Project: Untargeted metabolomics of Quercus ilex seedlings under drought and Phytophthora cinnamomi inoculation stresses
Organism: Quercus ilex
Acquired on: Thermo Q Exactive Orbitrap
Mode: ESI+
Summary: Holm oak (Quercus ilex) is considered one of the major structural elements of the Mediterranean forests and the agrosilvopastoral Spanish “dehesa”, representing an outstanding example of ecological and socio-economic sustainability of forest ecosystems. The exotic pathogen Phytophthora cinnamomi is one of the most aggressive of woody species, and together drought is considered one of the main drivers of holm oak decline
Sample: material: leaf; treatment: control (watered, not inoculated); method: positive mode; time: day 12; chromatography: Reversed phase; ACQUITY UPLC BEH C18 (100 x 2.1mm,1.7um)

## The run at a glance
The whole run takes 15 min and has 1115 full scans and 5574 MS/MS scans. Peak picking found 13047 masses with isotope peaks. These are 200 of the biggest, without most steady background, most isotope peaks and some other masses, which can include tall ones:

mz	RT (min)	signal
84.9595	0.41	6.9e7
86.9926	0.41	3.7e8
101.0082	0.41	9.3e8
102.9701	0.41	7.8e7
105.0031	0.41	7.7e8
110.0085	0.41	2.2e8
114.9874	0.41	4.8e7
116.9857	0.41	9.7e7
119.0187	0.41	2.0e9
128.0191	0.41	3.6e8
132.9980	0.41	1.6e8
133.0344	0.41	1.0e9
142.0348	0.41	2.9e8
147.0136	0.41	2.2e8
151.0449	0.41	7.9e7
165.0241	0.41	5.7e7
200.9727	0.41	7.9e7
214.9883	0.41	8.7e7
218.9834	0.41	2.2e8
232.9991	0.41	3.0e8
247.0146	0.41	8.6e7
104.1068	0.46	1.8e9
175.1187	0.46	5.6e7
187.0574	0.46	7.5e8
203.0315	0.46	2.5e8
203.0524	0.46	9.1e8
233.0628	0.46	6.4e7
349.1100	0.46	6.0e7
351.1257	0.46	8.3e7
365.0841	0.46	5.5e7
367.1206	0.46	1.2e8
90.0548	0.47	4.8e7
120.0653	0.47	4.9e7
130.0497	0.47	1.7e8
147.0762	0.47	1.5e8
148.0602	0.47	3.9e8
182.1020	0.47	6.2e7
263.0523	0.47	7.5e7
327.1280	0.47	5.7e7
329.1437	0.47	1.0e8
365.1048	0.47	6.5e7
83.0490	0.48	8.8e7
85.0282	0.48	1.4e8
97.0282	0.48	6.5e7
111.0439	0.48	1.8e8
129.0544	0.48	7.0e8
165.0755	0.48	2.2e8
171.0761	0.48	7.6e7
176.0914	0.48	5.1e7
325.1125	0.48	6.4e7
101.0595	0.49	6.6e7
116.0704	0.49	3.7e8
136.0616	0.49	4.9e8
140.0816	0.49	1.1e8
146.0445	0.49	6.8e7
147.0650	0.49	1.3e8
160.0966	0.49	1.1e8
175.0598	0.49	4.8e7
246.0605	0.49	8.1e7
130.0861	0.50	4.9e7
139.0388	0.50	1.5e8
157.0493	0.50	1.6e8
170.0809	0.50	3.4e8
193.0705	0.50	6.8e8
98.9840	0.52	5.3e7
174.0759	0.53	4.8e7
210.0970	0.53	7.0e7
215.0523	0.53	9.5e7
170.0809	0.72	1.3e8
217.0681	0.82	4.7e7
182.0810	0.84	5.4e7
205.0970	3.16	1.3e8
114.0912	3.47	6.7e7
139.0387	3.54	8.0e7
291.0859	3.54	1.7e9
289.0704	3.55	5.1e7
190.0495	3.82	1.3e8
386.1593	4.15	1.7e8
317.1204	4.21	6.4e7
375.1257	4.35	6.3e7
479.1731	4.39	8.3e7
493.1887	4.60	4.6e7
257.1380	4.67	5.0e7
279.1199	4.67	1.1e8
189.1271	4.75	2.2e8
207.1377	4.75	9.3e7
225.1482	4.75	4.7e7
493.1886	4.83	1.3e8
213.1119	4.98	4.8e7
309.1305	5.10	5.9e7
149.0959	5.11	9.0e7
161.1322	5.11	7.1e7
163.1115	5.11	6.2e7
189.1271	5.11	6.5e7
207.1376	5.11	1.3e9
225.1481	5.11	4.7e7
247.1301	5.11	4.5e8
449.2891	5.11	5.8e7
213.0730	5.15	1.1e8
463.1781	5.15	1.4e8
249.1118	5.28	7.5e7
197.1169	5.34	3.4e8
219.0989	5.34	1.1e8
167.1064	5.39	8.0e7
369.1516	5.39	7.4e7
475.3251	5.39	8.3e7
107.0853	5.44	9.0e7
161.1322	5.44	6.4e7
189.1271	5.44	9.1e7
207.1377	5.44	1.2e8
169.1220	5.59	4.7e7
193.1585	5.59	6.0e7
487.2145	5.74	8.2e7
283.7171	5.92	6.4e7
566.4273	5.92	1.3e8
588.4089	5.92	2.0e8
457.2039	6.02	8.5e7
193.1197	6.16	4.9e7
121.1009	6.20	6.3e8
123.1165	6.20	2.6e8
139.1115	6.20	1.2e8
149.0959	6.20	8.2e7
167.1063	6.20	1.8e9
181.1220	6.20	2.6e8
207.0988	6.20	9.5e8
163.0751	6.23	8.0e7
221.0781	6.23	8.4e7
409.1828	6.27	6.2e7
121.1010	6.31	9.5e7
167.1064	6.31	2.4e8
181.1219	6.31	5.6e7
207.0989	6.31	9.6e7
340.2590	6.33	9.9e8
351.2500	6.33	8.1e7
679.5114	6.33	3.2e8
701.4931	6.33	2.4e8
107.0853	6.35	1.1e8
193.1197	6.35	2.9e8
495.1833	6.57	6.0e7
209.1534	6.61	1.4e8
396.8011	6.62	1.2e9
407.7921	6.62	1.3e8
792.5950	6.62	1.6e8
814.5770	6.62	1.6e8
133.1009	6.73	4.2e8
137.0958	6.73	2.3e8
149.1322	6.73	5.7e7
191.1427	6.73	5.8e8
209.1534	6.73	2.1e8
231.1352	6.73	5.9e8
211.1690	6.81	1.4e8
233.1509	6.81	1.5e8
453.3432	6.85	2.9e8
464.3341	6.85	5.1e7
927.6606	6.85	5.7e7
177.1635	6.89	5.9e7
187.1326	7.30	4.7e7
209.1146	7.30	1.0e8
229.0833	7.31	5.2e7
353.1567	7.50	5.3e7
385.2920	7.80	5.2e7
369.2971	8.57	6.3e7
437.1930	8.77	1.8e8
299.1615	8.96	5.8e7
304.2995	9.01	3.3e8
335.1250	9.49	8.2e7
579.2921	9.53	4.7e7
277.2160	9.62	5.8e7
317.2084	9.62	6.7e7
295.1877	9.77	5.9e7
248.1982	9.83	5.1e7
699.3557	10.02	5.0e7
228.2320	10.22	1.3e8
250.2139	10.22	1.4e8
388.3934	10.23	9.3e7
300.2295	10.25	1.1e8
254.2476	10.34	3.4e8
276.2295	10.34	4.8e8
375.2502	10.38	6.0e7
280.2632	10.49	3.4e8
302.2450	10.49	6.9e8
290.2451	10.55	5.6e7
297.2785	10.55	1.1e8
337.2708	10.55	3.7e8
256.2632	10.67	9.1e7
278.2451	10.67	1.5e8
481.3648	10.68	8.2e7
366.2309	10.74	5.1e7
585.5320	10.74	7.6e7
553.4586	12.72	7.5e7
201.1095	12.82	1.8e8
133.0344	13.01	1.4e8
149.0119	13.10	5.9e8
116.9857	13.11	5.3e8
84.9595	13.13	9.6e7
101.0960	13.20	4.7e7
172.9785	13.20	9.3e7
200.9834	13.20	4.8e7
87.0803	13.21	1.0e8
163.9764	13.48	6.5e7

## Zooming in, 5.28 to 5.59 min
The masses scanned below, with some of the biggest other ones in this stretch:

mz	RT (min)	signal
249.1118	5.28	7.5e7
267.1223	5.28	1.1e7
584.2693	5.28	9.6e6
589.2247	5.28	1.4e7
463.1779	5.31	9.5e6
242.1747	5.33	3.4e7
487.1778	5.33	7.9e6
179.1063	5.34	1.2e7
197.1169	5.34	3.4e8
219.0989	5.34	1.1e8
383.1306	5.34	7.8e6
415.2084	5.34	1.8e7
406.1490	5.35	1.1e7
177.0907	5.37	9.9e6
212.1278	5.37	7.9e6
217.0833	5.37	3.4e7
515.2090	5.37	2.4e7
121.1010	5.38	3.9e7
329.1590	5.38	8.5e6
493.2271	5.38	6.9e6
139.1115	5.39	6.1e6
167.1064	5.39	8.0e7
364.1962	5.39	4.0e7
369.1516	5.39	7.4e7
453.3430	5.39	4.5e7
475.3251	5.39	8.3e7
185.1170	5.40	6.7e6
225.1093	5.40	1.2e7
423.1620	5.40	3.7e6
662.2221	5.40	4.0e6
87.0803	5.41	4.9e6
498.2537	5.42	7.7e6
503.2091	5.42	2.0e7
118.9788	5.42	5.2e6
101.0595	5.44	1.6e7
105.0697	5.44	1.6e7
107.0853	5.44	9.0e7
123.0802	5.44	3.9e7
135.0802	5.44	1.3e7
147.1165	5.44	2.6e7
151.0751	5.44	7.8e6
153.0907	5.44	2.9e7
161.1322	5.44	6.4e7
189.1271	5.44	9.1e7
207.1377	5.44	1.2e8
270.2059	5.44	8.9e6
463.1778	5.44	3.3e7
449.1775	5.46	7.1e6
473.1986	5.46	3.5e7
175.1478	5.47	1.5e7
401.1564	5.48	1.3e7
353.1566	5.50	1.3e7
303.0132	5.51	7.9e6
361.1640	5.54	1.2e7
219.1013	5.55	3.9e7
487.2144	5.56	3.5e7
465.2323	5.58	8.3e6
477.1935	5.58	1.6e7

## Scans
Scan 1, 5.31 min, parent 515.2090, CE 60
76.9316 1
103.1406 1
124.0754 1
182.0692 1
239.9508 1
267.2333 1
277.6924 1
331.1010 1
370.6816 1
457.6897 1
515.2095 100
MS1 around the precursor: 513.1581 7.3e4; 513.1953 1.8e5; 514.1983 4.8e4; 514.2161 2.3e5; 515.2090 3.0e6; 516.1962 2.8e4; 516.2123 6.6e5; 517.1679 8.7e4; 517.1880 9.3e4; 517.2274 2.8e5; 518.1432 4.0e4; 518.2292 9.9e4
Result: Ion formula probably C22H36NaO12+. A better scan would help confirm this.

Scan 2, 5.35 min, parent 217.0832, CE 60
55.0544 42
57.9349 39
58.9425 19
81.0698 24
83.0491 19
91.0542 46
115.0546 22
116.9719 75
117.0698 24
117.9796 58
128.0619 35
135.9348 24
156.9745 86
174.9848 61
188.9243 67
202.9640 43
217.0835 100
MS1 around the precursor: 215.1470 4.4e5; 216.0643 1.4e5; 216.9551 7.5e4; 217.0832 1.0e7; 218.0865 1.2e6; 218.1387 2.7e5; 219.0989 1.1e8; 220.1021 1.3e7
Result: Composition C11H14NaO3+; not identified further. Another ion of the same compound would help confirm this. Much of the strong signal is not assigned to this ion.

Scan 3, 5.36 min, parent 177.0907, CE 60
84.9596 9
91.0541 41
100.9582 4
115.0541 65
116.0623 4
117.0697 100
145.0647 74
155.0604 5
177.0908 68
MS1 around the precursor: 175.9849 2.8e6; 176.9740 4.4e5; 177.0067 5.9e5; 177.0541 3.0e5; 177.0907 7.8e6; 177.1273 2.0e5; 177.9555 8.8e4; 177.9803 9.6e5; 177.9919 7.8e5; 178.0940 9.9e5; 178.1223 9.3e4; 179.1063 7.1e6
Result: Composition C11H13O2+; not identified further.
Peak formulas, by exact mass: 91.0541 C7H7+ (loss of C4H6O2) | 115.0541 C9H7+ (loss of C2H6O2) | 117.0697 C9H9+ (loss of C2H4O2) | 145.0647 C10H9O+ (loss of CH4O) | 177.0908 precursor

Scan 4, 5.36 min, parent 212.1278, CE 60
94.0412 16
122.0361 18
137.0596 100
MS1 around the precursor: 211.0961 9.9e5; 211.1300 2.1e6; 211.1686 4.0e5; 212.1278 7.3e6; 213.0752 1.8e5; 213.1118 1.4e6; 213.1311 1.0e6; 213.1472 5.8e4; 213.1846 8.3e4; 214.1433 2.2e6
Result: Composition C11H18NO3+; not identified further. Likely class: Phenols.
Peak formulas, by exact mass: 94.0412 C6H6O+• | 122.0361 C7H6O2+• | 137.0596 C8H9O2+ (loss of C3H9NO)

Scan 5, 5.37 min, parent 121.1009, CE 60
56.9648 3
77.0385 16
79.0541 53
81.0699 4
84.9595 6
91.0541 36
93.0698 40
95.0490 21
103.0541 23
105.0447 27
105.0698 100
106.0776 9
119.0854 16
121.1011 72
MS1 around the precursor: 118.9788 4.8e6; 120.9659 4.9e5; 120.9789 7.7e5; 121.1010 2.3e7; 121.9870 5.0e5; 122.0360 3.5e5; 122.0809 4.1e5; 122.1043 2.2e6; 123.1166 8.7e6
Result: Composition C9H13+; not identified further. Likely class: Benzene and substituted derivatives.
Peak formulas, by exact mass: 77.0385 C6H5+ (loss of C3H8) | 79.0541 C6H7+ (loss of C3H6) | 81.0699 C6H9+ (loss of C3H4) | 91.0541 C7H7+ (loss of C2H6) | 93.0698 C7H9+ (loss of C2H4) | 105.0698 C8H9+ (loss of CH4) | 121.1011 precursor

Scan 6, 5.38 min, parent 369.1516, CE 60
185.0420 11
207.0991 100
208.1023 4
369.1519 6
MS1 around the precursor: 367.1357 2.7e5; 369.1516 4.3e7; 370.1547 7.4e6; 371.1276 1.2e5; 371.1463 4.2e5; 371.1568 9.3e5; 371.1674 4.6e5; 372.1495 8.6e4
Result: Ion C16H26NaO8+, likely [M+Na]+ of C16H26O8; structure open.
Peak formulas, by exact mass: 185.0420 C6H10NaO5+ (loss of C10H16O3) | 207.0991 C10H16NaO3+ (loss of C6H10O5) | 369.1519 precursor

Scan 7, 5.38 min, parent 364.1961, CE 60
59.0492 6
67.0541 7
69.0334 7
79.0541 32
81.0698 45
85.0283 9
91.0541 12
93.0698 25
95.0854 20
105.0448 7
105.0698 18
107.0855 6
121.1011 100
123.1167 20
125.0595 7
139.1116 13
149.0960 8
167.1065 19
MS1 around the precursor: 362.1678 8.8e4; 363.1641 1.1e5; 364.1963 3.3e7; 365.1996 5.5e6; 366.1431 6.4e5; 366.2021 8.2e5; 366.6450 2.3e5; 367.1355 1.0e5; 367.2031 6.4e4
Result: Elutes with scan 6, and together they fit one molecule, C16H26O8, as [M+Na]+ there and [M+NH4]+ here. C16H26O8, [M+NH4]+: [(2S,3R,4S,5S,6R)-3,4,5-trihydroxy-6-(hydroxymethyl)oxan-2-yl] (2E,6E)-8-hydroxy-2,6-dimethylocta-2,6-dienoate or an isomer (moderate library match). CC(=CCO)CCC=C(C)C(=O)OC1OC(CO)C(O)C(O)C1O. Belongs to Prenol lipids.
Peak formulas, by exact mass: 59.0492 C3H7O+ | 67.0541 C5H7+ | 69.0334 C4H5O+ | 79.0541 C6H7+ | 81.0698 C6H9+ | 85.0283 C4H5O2+ | 91.0541 C7H7+ | 93.0698 C7H9+ | 95.0854 C7H11+ | 105.0698 C8H9+ | 107.0855 C8H11+ | 121.1011 C9H13+ | 123.1167 C9H15+ | 125.0595 C7H9O2+ | 139.1116 C9H15O+ | 149.0960 C10H13O+ | 167.1065 C10H15O2+ (loss of C6H15NO6)

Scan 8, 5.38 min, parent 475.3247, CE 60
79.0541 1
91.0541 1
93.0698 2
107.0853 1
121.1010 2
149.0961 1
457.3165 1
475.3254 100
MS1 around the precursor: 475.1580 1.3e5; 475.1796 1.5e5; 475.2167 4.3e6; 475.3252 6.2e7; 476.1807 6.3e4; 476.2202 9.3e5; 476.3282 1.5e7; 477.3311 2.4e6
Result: [M+Na]+ of C24H44N4O4, probably O=C1CCCCCNC(=O)CCCCCNC(=O)CCCCCNC(=O)CCCCCN1. Another ion of the same compound would help confirm this.
Peak formulas, by exact mass: 79.0541 C6H7+ | 91.0541 C7H7+ | 93.0698 C7H9+ | 107.0853 C8H11+ | 121.1010 C9H13+ | 149.0961 C10H13O+ | 475.3254 precursor

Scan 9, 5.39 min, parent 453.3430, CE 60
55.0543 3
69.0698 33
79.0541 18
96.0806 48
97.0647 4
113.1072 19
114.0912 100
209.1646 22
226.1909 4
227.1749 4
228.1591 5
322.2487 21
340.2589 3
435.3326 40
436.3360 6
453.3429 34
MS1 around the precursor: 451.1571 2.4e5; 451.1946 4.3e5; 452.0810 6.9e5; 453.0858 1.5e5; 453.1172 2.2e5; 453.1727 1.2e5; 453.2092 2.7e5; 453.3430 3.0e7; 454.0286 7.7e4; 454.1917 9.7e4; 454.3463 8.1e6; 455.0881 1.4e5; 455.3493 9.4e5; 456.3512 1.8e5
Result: Comes out with scan 8, and together they fit one molecule, C24H44N4O4, as [M+Na]+ there and [M+H]+ here. That would make the ion C24H45N4O4+.
Peak formulas, by exact mass: 69.0698 C5H9+ | 79.0541 C6H7+ | 96.0806 C6H10N+ | 97.0647 C6H9O+ | 113.1072 C6H13N2+ | 114.0912 C6H12NO+ | 209.1646 C12H21N2O+ | 226.1909 C12H24N3O+ | 227.1749 C12H23N2O2+ | 228.1591 C12H22NO3+ | 322.2487 C18H32N3O2+ (loss of C6H13NO2) | 435.3326 C24H43N4O3+ (loss of H2O) | 453.3429 precursor

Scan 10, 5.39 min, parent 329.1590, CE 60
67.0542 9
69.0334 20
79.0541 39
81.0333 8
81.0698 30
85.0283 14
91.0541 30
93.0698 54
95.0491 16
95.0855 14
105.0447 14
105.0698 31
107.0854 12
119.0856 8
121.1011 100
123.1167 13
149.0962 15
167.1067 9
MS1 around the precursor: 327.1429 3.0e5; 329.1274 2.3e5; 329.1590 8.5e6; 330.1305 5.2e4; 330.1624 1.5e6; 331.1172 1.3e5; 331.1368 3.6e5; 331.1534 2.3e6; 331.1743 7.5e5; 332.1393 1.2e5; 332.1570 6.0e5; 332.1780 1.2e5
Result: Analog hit: [(2S,3R,4S,5S,6R)-3,4,5-trihydroxy-6-(hydroxymethyl)oxan-2-yl] (2E,6E)-8-hydroxy-2,6-dimethylocta-2,6-dienoate | CC(=CCO)CCC=C(C)C(=O)OC1OC(CO)C(O)C(O)C1O | [M+H]+ | delta -18.0106 | -H2O. That gives C16H25O7+. Treat the relationship as a lead only.
Peak formulas, by exact mass: 79.0541 C6H7+ | 81.0333 C5H5O+ | 81.0698 C6H9+ | 85.0283 C4H5O2+ | 91.0541 C7H7+ | 93.0698 C7H9+ | 95.0491 C6H7O+ | 95.0855 C7H11+ | 105.0698 C8H9+ | 107.0854 C8H11+ | 119.0856 C9H11+ | 121.1011 C9H13+ | 149.0962 C10H13O+ (loss of C6H12O6) | 167.1067 C10H15O2+ (loss of C6H10O5)

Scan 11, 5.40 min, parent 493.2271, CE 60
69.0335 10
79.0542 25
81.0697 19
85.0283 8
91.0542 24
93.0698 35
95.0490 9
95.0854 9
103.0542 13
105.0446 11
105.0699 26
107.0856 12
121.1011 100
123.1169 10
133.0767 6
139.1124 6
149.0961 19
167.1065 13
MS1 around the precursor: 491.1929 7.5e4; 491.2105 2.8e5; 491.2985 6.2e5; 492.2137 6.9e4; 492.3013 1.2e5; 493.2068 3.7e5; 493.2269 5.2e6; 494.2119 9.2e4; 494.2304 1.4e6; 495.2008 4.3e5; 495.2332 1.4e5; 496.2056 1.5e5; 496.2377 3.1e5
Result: Ion formula probably C22H37O12+.
Peak formulas, by exact mass: 69.0335 C4H5O+ | 79.0542 C6H7+ | 81.0697 C6H9+ | 85.0283 C4H5O2+ | 91.0542 C7H7+ | 93.0698 C7H9+ | 95.0490 C6H7O+ | 95.0854 C7H11+ | 103.0542 C8H7+ | 105.0699 C8H9+ | 107.0856 C8H11+ | 121.1011 C9H13+ | 123.1169 C9H15+ | 139.1124 C9H15O+ | 149.0961 C10H13O+ | 167.1065 C10H15O2+

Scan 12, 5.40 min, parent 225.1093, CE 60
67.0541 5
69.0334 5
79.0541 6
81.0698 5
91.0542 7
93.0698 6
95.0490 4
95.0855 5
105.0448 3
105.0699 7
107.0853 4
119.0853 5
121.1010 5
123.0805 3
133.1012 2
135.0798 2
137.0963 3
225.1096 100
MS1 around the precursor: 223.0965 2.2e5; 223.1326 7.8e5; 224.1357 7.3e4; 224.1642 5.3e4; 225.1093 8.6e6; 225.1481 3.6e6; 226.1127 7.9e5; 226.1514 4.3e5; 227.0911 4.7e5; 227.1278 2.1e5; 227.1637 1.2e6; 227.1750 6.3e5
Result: Ion C10H18NaO4+, likely [M+Na]+ of C10H18O4; structure open. A better scan would help confirm this.
Peak formulas, by exact mass: 67.0541 C5H7+ (loss of C5H11NaO4) | 69.0334 C4H5O+ (loss of C6H13NaO3) | 79.0541 C6H7+ | 81.0698 C6H9+ (loss of C4H9NaO4) | 91.0542 C7H7+ | 93.0698 C7H9+ | 95.0490 C6H7O+ | 95.0855 C7H11+ (loss of C3H7NaO4) | 105.0699 C8H9+ | 107.0853 C8H11+ | 119.0853 C9H11+ | 121.1010 C9H13+ | 123.0805 C8H11O+ | 133.1012 C10H13+ | 135.0798 C9H11O+ | 137.0963 C9H13O+ | 225.1096 precursor

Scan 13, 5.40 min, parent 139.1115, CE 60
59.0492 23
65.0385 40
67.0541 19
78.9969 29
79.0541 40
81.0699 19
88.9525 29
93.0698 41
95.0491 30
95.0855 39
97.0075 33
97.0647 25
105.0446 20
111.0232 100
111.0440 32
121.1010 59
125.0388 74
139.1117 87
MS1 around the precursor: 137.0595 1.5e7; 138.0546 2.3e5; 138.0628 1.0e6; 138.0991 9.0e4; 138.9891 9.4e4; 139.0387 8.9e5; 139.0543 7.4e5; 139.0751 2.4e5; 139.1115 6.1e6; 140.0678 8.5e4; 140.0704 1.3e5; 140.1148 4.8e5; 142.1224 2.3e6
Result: Appears at about the same time as scan 7, which has this ion among its fragments, so it may be a piece formed before the scan. From this scan alone: Ion C9H15O+, likely [M+H]+ of C9H14O; structure open.
Peak formulas, by exact mass: 59.0492 C3H7O+ (loss of C6H8) | 65.0385 C5H5+ (loss of C4H10O) | 67.0541 C5H7+ (loss of C4H8O) | 79.0541 C6H7+ (loss of C3H8O) | 81.0699 C6H9+ (loss of C3H6O) | 93.0698 C7H9+ (loss of C2H6O) | 95.0491 C6H7O+ (loss of C3H8) | 95.0855 C7H11+ (loss of C2H4O) | 97.0647 C6H9O+ (loss of C3H6) | 121.1010 C9H13+ (loss of H2O) | 139.1117 precursor

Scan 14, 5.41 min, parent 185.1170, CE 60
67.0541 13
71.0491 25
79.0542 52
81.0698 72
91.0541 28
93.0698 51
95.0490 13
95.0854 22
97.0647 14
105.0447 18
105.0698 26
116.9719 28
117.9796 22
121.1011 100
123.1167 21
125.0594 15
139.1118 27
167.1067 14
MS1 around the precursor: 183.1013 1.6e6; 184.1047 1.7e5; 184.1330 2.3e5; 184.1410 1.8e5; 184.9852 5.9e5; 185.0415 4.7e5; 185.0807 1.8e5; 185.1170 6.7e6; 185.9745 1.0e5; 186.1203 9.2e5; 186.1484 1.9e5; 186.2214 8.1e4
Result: Ion C10H17O3+, likely [M+H]+ of C10H16O3; structure open.
Peak formulas, by exact mass: 67.0541 C5H7+ (loss of C5H10O3) | 71.0491 C4H7O+ (loss of C6H10O2) | 79.0542 C6H7+ (loss of C4H10O3) | 81.0698 C6H9+ (loss of C4H8O3) | 91.0541 C7H7+ | 93.0698 C7H9+ (loss of C3H8O3) | 95.0490 C6H7O+ (loss of C4H10O2) | 95.0854 C7H11+ (loss of C3H6O3) | 97.0647 C6H9O+ (loss of C4H8O2) | 105.0698 C8H9+ | 121.1011 C9H13+ (loss of CH2O2 + H2O) | 123.1167 C9H15+ (loss of CH2O3) | 125.0594 C7H9O2+ (loss of C3H8O) | 139.1118 C9H15O+ (loss of CH2O2) | 167.1067 C10H15O2+ (loss of H2O)

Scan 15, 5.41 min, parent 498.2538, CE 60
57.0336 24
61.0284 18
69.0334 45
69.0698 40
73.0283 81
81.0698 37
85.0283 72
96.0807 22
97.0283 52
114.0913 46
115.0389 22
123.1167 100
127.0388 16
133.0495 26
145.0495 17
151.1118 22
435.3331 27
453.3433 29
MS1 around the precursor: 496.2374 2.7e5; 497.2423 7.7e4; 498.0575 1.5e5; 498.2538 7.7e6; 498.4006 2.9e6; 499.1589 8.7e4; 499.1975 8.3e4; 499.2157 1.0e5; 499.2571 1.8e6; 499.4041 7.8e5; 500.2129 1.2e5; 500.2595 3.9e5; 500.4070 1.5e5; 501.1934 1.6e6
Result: Composition C21H40NO12+; not identified further.
Peak formulas, by exact mass: 57.0336 C3H5O+ | 61.0284 C2H5O2+ | 69.0334 C4H5O+ | 69.0698 C5H9+ | 73.0283 C3H5O2+ | 81.0698 C6H9+ | 85.0283 C4H5O2+ | 97.0283 C5H5O2+ | 115.0389 C5H7O3+ | 123.1167 C9H15+ | 127.0388 C6H7O3+ | 133.0495 C5H9O4+ | 145.0495 C6H9O4+ | 151.1118 C10H15O+

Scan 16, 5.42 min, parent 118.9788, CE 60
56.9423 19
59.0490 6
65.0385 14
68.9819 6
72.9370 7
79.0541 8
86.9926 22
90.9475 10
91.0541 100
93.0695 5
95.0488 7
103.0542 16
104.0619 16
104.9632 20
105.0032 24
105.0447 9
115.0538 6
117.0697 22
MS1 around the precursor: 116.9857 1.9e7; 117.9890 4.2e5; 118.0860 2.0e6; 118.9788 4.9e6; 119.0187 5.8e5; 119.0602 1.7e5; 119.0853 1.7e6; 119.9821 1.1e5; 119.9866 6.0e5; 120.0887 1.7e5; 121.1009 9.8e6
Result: Not annotated.

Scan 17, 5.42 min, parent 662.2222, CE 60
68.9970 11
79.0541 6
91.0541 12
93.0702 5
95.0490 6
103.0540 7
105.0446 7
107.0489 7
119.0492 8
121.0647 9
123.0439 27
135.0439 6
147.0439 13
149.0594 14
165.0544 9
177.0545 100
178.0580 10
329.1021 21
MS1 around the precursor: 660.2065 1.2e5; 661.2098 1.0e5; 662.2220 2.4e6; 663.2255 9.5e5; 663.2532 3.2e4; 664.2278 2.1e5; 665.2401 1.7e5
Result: Ion formula probably C35H36NO12+.
Peak formulas, by exact mass: 68.9970 C3HO2+ | 79.0541 C6H7+ | 91.0541 C7H7+ | 93.0702 C7H9+ | 95.0490 C6H7O+ | 103.0540 C8H7+ | 107.0489 C7H7O+ | 119.0492 C8H7O+ | 121.0647 C8H9O+ | 123.0439 C7H7O2+ | 135.0439 C8H7O2+ | 147.0439 C9H7O2+ | 149.0594 C9H9O2+ | 165.0544 C9H9O3+ | 177.0545 C10H9O3+ | 329.1021 C18H17O6+

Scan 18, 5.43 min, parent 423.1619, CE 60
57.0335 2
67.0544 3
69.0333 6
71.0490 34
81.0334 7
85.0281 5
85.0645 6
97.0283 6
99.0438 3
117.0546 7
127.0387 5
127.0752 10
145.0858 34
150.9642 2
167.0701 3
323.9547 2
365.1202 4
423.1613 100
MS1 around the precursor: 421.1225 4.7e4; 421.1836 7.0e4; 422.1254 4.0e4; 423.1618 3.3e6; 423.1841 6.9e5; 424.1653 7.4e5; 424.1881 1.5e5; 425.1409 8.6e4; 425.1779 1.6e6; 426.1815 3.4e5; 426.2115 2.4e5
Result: Ranked ion formulas (unconfirmed): C19H28NaO9+, score 0.65. The first would be C19H28O9 as [M+Na]+. If C19H28NaO9+: peaks explained: 365.1202 C16H22NaO8+, 167.0701 C9H11O3+, 150.9642 C4NaO5+, 145.0858 C7H13O3+, 127.0752 C7H11O2+, 127.0387 C6H7O3+, 117.0546 C5H9O3+, 99.0438 C5H7O2+, 97.0283 C5H5O2+, 85.0645 C5H9O+, 85.0281 C4H5O2+, 81.0334 C5H5O+, 71.0490 C4H7O+, 69.0333 C4H5O+, 67.0544 C5H7+, 57.0335 C3H5O+.

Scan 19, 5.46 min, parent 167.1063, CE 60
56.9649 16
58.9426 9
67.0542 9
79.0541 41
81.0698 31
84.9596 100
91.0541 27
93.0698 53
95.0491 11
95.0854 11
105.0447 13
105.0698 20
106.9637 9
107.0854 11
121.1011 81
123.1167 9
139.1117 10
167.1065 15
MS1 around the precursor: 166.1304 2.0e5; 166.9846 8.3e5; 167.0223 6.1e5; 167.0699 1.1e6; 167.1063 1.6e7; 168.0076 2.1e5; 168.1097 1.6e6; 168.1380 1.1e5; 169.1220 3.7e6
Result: Appears at about the same time as scan 7, whose fragments include this mass, so it may be a piece formed before the scan. Going by this scan only: Ion C10H15O2+, likely [M+H]+ of C10H14O2; structure open.
Peak formulas, by exact mass: 67.0542 C5H7+ (loss of C5H8O2) | 79.0541 C6H7+ (loss of C4H8O2) | 81.0698 C6H9+ (loss of C4H6O2) | 91.0541 C7H7+ (loss of C3H8O2) | 93.0698 C7H9+ (loss of C3H6O2) | 95.0491 C6H7O+ (loss of C4H8O) | 95.0854 C7H11+ (loss of C3H4O2) | 105.0698 C8H9+ (loss of C2H6O2) | 107.0854 C8H11+ (loss of C2H4O2) | 121.1011 C9H13+ (loss of CH2O2) | 123.1167 C9H15+ (loss of CO2) | 139.1117 C9H15O+ (loss of CO) | 167.1065 precursor

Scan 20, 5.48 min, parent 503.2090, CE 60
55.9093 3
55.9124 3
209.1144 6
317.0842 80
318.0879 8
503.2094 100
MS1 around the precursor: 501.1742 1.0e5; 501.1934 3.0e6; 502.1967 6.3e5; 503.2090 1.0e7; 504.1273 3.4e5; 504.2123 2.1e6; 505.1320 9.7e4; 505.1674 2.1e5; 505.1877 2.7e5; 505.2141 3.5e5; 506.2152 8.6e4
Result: Ion C21H36NaO12+, likely [M+Na]+ of C21H36O12; structure open.
Peak formulas, by exact mass: 209.1144 C10H18NaO3+ | 317.0842 C11H18NaO9+ (loss of C10H18O3) | 503.2094 precursor

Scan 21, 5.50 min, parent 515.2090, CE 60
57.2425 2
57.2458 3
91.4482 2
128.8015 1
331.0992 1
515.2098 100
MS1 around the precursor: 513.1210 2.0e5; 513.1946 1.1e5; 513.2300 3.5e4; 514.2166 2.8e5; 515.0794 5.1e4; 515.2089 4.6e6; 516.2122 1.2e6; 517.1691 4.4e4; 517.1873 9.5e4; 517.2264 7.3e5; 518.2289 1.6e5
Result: Ion formula probably C22H36NaO12+. A better scan would help confirm this.

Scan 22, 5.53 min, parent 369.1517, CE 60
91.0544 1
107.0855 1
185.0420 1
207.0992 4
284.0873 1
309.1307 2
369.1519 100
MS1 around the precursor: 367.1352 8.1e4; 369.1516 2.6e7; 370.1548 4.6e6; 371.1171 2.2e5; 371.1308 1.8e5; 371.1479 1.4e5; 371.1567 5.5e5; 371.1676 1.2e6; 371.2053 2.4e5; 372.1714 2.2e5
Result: Elutes with scan 7, and together they fit one molecule, C16H26O8, as [M+NH4]+ there and [M+Na]+ here. So this ion is probably C16H26NaO8+.
Peak formulas, by exact mass: 91.0544 C7H7+ | 107.0855 C8H11+ | 185.0420 C6H10NaO5+ (loss of C10H16O3) | 207.0992 C10H16NaO3+ (loss of C6H10O5) | 309.1307 C14H22NaO6+ (loss of C2H4O2) | 369.1519 precursor

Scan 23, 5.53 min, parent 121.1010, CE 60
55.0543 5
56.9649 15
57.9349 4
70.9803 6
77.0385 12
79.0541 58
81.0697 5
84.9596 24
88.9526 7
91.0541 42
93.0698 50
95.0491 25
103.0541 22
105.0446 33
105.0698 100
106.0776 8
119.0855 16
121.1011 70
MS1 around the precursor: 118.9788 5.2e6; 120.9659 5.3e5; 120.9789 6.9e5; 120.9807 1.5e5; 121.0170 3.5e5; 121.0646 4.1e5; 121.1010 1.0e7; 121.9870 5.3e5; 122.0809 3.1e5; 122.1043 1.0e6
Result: Comes out with scan 8, which has this ion among its fragments, so it may be a piece broken off in the ion source. Without that clue: Composition C9H13+; not identified further. Likely class: Benzene and substituted derivatives.
Peak formulas, by exact mass: 55.0543 C4H7+ (loss of C5H6) | 77.0385 C6H5+ (loss of C3H8) | 79.0541 C6H7+ (loss of C3H6) | 81.0697 C6H9+ (loss of C3H4) | 91.0541 C7H7+ (loss of C2H6) | 93.0698 C7H9+ (loss of C2H4) | 105.0698 C8H9+ (loss of CH4) | 121.1011 precursor

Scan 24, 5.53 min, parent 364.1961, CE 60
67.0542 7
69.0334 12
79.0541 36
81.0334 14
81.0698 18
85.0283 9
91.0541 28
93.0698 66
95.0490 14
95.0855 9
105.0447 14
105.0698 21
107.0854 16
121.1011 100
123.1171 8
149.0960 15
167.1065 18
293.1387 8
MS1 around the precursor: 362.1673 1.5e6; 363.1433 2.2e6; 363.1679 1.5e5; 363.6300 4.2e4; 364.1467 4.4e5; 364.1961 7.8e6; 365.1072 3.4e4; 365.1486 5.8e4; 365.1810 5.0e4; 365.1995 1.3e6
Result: Elutes with scan 6, and together they fit one molecule, C16H26O8, as [M+Na]+ there and [M+NH4]+ here. [M+NH4]+ of C16H26O8. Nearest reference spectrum [(2S,3R,4S,5S,6R)-3,4,5-trihydroxy-6-(hydroxymethyl)oxan-2-yl] (2E,6E)-8-hydroxy-2,6-dimethylocta-2,6-dienoate, C1(O)C(CO)OC(OC(=O)C(C)=CCCC(C)=CCO)C(O)C1O; the fit is partial, so an isomer is as likely. Belongs to Lipids and lipid-like molecules / Prenol lipids.
Peak formulas, by exact mass: 67.0542 C5H7+ | 69.0334 C4H5O+ | 79.0541 C6H7+ | 81.0334 C5H5O+ | 81.0698 C6H9+ | 85.0283 C4H5O2+ | 91.0541 C7H7+ | 93.0698 C7H9+ | 95.0490 C6H7O+ | 95.0855 C7H11+ | 105.0698 C8H9+ | 107.0854 C8H11+ | 121.1011 C9H13+ | 123.1171 C9H15+ | 149.0960 C10H13O+ | 167.1065 C10H15O2+ (loss of C6H15NO6)

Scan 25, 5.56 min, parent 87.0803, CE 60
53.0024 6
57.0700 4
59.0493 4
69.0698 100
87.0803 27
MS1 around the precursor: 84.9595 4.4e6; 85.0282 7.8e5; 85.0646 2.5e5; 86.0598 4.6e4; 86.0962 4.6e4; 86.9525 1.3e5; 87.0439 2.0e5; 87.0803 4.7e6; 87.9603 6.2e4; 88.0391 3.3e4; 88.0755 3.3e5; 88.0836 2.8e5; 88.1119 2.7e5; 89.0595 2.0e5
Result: Ion C5H11O+, likely [M+H]+ of C5H10O; structure open.
Ranked candidates for C5H10O [M+H]+: Cyclopentanol, OC1CCCC1, p=0.25 | 2-Methyltetrahydrofuran, CC1CCCO1, p=0.05 | Isoprenol, C=C(C)CCO, p=0.04 | Tetrahydropyran, C1CCOCC1, p=0.03 | something else, p=0.63
Peak formulas, by exact mass: 57.0700 C4H9+ (loss of CH2O) | 59.0493 C3H7O+ (loss of C2H4) | 69.0698 C5H9+ (loss of H2O) | 87.0803 precursor

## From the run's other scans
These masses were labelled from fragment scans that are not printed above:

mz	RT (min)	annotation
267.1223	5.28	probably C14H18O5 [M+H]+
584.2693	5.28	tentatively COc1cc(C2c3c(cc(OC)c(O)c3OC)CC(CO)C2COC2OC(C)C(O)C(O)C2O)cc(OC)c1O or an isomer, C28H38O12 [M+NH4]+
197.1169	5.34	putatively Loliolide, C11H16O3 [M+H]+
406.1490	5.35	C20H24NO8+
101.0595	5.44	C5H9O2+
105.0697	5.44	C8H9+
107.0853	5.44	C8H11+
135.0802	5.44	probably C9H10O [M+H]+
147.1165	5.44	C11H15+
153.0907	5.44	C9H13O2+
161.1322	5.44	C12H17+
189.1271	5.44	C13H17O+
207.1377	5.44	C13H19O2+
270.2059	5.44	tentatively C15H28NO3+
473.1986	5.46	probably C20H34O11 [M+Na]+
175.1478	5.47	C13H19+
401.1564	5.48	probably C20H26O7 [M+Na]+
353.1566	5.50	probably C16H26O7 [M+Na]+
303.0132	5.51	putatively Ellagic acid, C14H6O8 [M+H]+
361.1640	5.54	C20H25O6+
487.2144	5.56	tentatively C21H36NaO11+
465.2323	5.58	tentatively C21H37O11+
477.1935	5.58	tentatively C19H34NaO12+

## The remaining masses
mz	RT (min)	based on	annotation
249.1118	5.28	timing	probably [M+H-H2O]+ of the molecule that gives 267.1223 (C14H18O5)
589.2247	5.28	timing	probably [M+Na]+ of the molecule that gives 584.2693 (C28H38O12)
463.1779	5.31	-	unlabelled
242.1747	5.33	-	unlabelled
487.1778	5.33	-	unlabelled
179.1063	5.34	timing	probably [M+H-H2O]+ of the molecule that gives 197.1169 (putatively Loliolide)
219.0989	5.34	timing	probably [M+Na]+ of the molecule that gives 197.1169 (putatively Loliolide)
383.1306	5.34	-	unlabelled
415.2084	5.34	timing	probably [2M+Na]+ of the molecule that gives 197.1169 (putatively Loliolide)
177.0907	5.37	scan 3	C11H13O2+
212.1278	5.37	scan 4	C11H18NO3+
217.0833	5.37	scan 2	probably C11H14NaO3+ (the spectrum may be mixed)
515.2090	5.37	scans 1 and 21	tentatively C22H36NaO12+
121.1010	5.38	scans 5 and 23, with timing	C9H13+, probably an in-source fragment of the molecule that gives 475.3251 (likely O=C1CCCCCNC(=O)CCCCCNC(=O)CCCCCNC(=O)CCCCCN1), usually a lab contaminant
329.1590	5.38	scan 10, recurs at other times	C16H25O7+ (perhaps background, or a peak's tail)
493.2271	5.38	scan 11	tentatively C22H37O12+
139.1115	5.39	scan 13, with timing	C9H15O+, probably an in-source fragment of the molecule that gives 364.1962 (C16H26O8)
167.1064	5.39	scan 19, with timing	C10H15O2+, probably an in-source fragment of the molecule that gives 364.1962 (C16H26O8)
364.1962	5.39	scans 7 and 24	tentatively [(2S,3R,4S,5S,6R)-3,4,5-trihydroxy-6-(hydroxymethyl)oxan-2-yl] (2E,6E)-8-hydroxy-2,6-dimethylocta-2,6-dienoate or an isomer, C16H26O8 [M+NH4]+
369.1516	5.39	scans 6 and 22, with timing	probably [M+Na]+ of the molecule that gives 364.1962 (C16H26O8)
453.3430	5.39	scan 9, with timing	probably [M+H]+ of the molecule that gives 475.3251 (likely O=C1CCCCCNC(=O)CCCCCNC(=O)CCCCCNC(=O)CCCCCN1), usually a lab contaminant
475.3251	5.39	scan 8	likely O=C1CCCCCNC(=O)CCCCCNC(=O)CCCCCNC(=O)CCCCCN1, C24H44N4O4 [M+Na]+, usually a lab contaminant
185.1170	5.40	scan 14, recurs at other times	probably C10H16O3 [M+H]+ (perhaps background, or a peak's tail)
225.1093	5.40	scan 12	probably C10H18O4 [M+Na]+
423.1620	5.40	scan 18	unlabelled
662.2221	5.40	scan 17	tentatively C35H36NO12+
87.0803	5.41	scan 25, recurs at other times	probably C5H10O [M+H]+ (perhaps background, or a peak's tail)
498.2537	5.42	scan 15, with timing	probably [M+NH4]+ of the molecule that gives 503.2091 (C21H36O12)
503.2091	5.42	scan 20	probably C21H36O12 [M+Na]+
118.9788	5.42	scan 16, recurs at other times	unlabelled (perhaps background, or a peak's tail)
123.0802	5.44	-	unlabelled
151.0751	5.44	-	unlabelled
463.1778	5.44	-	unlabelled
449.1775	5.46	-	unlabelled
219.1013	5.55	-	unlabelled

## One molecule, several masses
- At 5.28 min, 2 masses probably come from one molecule, tentatively COc1cc(C2c3c(cc(OC)c(O)c3OC)CC(CO)C2COC2OC(C)C(O)C(O)C2O)cc(OC)c1O or an isomer (C28H38O12): 584.2693 [M+NH4]+ and 589.2247 [M+Na]+.
- At 5.28 min, 2 masses probably come from one molecule, C14H18O5: 267.1223 [M+H]+ and 249.1118 [M+H-H2O]+.
- At 5.34 min, 4 masses probably come from one molecule, putatively Loliolide (C11H16O3): 197.1169 [M+H]+, 219.0989 [M+Na]+, 179.1063 [M+H-H2O]+ and 415.2084 [2M+Na]+.
- At 5.39 min, 3 masses probably come from one molecule, likely O=C1CCCCCNC(=O)CCCCCNC(=O)CCCCCNC(=O)CCCCCN1 (C24H44N4O4), usually a lab contaminant: 475.3251 [M+Na]+, 453.3430 [M+H]+ and 121.1010 fragment.
- At 5.39 min, 4 masses probably come from one molecule, tentatively [(2S,3R,4S,5S,6R)-3,4,5-trihydroxy-6-(hydroxymethyl)oxan-2-yl] (2E,6E)-8-hydroxy-2,6-dimethylocta-2,6-dienoate or an isomer (C16H26O8): 364.1962 [M+NH4]+, 369.1516 [M+Na]+, 139.1115 fragment and 167.1064 fragment.
- At 5.42 min, 2 masses probably come from one molecule, C21H36O12: 503.2091 [M+Na]+ and 498.2537 [M+NH4]+.